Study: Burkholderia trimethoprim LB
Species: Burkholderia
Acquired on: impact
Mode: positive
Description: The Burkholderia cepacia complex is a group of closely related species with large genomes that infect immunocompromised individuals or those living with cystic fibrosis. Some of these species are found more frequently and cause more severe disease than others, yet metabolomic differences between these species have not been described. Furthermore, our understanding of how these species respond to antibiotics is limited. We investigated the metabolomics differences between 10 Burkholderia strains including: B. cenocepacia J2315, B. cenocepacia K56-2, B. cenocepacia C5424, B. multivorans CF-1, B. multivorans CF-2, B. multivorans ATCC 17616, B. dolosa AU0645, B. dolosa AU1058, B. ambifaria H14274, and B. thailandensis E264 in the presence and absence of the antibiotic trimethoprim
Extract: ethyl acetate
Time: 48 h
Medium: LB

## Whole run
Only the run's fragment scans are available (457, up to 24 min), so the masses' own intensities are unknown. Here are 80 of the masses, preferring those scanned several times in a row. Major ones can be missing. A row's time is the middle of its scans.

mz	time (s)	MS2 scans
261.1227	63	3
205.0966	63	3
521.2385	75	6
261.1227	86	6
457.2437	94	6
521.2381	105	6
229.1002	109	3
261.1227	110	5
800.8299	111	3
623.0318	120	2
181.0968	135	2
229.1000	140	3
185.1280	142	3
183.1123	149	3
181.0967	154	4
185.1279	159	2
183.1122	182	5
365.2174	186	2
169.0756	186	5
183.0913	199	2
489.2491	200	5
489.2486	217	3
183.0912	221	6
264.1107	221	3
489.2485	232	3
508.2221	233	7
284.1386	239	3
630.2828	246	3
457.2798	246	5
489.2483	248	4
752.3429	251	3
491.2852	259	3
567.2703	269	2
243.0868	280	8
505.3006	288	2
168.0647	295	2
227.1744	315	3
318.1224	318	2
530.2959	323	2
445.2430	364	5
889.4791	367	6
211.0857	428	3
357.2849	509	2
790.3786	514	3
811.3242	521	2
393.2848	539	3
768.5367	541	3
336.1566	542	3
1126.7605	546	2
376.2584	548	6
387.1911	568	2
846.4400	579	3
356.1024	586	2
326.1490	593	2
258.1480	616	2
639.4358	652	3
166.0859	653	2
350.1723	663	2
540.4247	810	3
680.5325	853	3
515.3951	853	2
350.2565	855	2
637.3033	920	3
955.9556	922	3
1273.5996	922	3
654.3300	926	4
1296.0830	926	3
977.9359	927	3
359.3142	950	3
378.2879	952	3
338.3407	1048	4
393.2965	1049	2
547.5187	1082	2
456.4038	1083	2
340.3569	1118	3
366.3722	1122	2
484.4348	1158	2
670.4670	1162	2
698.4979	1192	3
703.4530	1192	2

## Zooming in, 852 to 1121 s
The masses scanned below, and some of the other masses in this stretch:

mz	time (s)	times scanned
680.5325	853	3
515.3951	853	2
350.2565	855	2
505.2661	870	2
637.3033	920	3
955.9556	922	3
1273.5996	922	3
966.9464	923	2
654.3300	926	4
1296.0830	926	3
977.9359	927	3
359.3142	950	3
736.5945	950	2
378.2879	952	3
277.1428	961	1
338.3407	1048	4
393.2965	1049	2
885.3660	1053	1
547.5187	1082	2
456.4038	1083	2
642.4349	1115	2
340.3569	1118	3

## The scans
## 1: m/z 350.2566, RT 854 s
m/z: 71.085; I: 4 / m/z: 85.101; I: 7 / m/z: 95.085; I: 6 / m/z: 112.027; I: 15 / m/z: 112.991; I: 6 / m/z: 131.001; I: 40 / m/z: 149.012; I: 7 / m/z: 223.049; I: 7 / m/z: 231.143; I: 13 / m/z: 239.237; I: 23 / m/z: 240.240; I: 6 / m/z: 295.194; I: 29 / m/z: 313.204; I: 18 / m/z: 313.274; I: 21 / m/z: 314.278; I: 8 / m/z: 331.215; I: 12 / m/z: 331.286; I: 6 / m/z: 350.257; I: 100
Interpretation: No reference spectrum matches. Formula: undetermined. Low-mass fragments fit 95.085 C7H11+, 85.101 C6H13+.

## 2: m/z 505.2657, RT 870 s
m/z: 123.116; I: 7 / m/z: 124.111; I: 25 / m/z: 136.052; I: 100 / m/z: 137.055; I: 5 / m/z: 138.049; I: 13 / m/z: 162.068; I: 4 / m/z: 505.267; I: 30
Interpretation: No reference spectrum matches. Formula: undetermined. Low-mass fragments fit 124.111 C8H14N+, 123.116 C9H15+.

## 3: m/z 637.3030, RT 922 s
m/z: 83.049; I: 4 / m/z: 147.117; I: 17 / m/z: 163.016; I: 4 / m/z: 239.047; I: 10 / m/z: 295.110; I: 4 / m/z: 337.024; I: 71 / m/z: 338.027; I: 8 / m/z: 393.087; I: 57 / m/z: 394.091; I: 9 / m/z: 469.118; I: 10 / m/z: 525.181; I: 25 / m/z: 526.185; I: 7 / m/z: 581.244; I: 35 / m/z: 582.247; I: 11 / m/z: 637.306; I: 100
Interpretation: Ion formula probably C33H51O8P2+.
Possible structures for C33H50O8P2 [M+H]+ (probability):
- CC(C)(C)c1ccc(OP2(=O)OCC3(CO2)COP(=O)(Oc2ccc(C(C)(C)C)cc2C(C)(C)C)OC3)c(C(C)(C)C)c1: 47%
- something else: 53%
Peak assignments:
- 83.049 C5H7O+
- 147.117 C11H15+
- 163.016 C5H8O4P+
- 239.047 C11H12O4P+
- 295.110 C15H20O4P+
- 393.087 C15H23O8P2+
- 469.118 C21H27O8P2+ loss of C12H24
- 525.181 C25H35O8P2+ loss of C8H16
- 581.244 C29H43O8P2+ loss of C4H8
- 637.306 C33H51O8P2+ precursor

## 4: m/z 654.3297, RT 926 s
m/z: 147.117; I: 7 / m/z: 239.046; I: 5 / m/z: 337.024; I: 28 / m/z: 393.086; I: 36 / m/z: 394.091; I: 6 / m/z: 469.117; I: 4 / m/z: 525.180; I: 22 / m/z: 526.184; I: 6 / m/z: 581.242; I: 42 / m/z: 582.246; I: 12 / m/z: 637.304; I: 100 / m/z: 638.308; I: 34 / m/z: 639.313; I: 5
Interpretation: Tentatively CC(C)(C)c1ccc(OP2(=O)OCC3(CO2)COP(=O)(Oc2ccc(C(C)(C)C)cc2C(C)(C)C)OC3)c(C(C)(C)C)c1 (C33H50O8P2, [M+NH4]+). A better scan would help confirm this.
Possible structures for C33H50O8P2 [M+NH4]+ (probability):
- CC(C)(C)c1ccc(OP2(=O)OCC3(CO2)COP(=O)(Oc2ccc(C(C)(C)C)cc2C(C)(C)C)OC3)c(C(C)(C)C)c1: 57%
- something else: 43%
Peak assignments:
- 147.117 C11H15+
- 239.046 C11H12O4P+
- 337.024 C11H15O8P2+
- 393.086 C15H23O8P2+
- 469.117 C21H27O8P2+ loss of C12H27N
- 525.180 C25H35O8P2+ loss of C8H19N
- 581.242 C29H43O8P2+ loss of C4H11N
- 637.304 C33H51O8P2+ loss of NH3

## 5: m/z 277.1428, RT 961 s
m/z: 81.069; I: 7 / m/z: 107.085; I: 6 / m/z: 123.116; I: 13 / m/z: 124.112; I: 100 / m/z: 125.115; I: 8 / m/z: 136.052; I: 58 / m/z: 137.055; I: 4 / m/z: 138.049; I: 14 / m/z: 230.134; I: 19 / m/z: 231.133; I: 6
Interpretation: Ion formula probably C16H21O4+. This spectrum alone may not be enough to confirm it. Some main peaks are unassigned, so the spectrum may be mixed.

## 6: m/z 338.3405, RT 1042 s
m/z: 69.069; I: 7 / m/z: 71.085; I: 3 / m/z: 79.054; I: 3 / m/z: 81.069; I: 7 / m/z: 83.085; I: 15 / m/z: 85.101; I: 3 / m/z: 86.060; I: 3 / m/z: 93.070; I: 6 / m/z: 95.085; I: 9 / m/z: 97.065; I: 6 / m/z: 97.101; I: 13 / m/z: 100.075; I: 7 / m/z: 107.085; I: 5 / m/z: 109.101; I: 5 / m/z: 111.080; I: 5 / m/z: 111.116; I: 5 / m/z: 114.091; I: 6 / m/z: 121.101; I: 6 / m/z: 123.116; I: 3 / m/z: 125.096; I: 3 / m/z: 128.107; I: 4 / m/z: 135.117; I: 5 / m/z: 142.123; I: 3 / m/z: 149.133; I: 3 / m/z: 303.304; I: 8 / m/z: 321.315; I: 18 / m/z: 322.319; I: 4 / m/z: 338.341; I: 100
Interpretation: Ion C22H44NO+, likely [M+H]+ of C22H43NO; structure open. Class: Fatty Acyls.
Peak assignments:
- 69.069 C5H9+
- 71.085 C5H11+
- 79.054 C6H7+
- 81.069 C6H9+
- 83.085 C6H11+
- 85.101 C6H13+
- 86.060 C4H8NO+
- 93.070 C7H9+
- 95.085 C7H11+
- 97.065 C6H9O+
- 97.101 C7H13+
- 100.075 C5H10NO+
- 107.085 C8H11+
- 109.101 C8H13+
- 111.080 C7H11O+
- 111.116 C8H15+
- 114.091 C6H12NO+
- 121.101 C9H13+
- 123.116 C9H15+
- 125.096 C8H13O+
- 128.107 C7H14NO+
- 135.117 C10H15+
- 142.123 C8H16NO+ loss of C14H28
- 149.133 C11H17+
- 303.304 C22H39+ loss of H2O + NH3
- 321.315 C22H41O+ loss of NH3
- 338.341 C22H44NO+ precursor

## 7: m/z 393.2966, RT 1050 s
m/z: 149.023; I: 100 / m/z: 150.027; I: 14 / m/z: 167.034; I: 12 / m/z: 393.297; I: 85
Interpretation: Ion C22H42NaO4+, likely [M+Na]+ of C22H42O4; structure open.

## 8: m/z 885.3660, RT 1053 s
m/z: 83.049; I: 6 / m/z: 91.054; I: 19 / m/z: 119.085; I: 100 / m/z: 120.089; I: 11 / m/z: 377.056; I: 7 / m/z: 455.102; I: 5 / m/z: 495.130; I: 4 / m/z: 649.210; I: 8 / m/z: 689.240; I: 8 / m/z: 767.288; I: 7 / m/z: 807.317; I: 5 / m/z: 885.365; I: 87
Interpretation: Tentatively CC(C)(c1ccccc1)c1ccc(OP2(=O)OCC3(CO2)COP(=O)(Oc2ccc(C(C)(C)c4ccccc4)cc2C(C)(C)c2ccccc2)OC3)c(C(C)(C)c2ccccc2)c1 (C53H58O8P2, [M+H]+). A better scan would help confirm this.
Possible structures for C53H58O8P2 [M+H]+ (probability):
- CC(C)(c1ccccc1)c1ccc(OP2(=O)OCC3(CO2)COP(=O)(Oc2ccc(C(C)(C)c4ccccc4)cc2C(C)(C)c2ccccc2)OC3)c(C(C)(C)c2ccccc2)c1: 52%
- something else: 48%
Peak assignments:
- 83.049 C5H7O+
- 91.054 C7H7+
- 119.085 C9H11+
- 689.240 C38H43O8P2+ loss of C15H16
- 807.317 C47H53O8P2+ loss of C6H6
- 885.365 C53H59O8P2+ precursor

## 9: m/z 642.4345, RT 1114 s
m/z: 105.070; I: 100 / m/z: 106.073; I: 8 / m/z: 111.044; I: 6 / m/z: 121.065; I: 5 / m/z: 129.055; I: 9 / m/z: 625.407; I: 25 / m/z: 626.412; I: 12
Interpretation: Ion formula probably C38H60NO7+.
Possible structures for C38H56O7 [M+NH4]+ (probability):
- CCCCCCCCCCCCCCCC(=O)OCC(O)C1OC(c2ccc(C)cc2)OC2COC(c3ccc(C)cc3)OC21 (in silico): 16%
- something else: 84%
Peak assignments:
- 105.070 C8H9+
- 111.044 C6H7O2+
- 121.065 C8H9O+
- 129.055 C6H9O3+
- 625.407 C38H57O7+ loss of NH3

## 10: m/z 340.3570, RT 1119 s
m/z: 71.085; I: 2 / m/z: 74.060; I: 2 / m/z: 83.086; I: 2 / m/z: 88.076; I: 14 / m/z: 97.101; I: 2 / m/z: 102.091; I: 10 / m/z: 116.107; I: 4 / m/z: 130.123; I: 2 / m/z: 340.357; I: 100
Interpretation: Tentatively Docosanamide, CCCCCCCCCCCCCCCCCCCCCC(N)=O or a related isomer (C22H45NO, [M+H]+). Class: Fatty Acyls.
Peak assignments:
- 71.085 C5H11+
- 74.060 C3H8NO+
- 83.086 C6H11+
- 88.076 C4H10NO+
- 97.101 C7H13+
- 102.091 C5H12NO+
- 116.107 C6H14NO+
- 130.123 C7H16NO+
- 340.357 C22H46NO+ precursor

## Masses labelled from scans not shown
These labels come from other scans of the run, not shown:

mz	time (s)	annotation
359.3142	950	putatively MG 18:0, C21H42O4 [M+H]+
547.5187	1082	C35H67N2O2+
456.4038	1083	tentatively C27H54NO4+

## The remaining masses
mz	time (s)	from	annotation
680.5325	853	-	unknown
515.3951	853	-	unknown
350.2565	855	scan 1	unknown
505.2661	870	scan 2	unknown
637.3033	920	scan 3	tentatively C33H51O8P2+
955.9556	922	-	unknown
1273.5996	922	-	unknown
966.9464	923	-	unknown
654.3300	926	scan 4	tentatively CC(C)(C)c1ccc(OP2(=O)OCC3(CO2)COP(=O)(Oc2ccc(C(C)(C)C)cc2C(C)(C)C)OC3)c(C(C)(C)C)c1, C33H50O8P2 [M+NH4]+, usually a lab contaminant
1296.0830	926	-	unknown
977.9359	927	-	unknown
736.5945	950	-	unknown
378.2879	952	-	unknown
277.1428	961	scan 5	tentatively C16H21O4+ (the spectrum may be mixed)
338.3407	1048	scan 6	probably C22H43NO [M+H]+
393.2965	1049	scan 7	probably C22H42O4 [M+Na]+
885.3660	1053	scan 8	tentatively CC(C)(c1ccccc1)c1ccc(OP2(=O)OCC3(CO2)COP(=O)(Oc2ccc(C(C)(C)c4ccccc4)cc2C(C)(C)c2ccccc2)OC3)c(C(C)(C)c2ccccc2)c1, C53H58O8P2 [M+H]+, usually a lab contaminant
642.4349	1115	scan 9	tentatively C38H60NO7+
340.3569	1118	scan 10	tentatively Docosanamide or an isomer, C22H45NO [M+H]+, usually a lab contaminant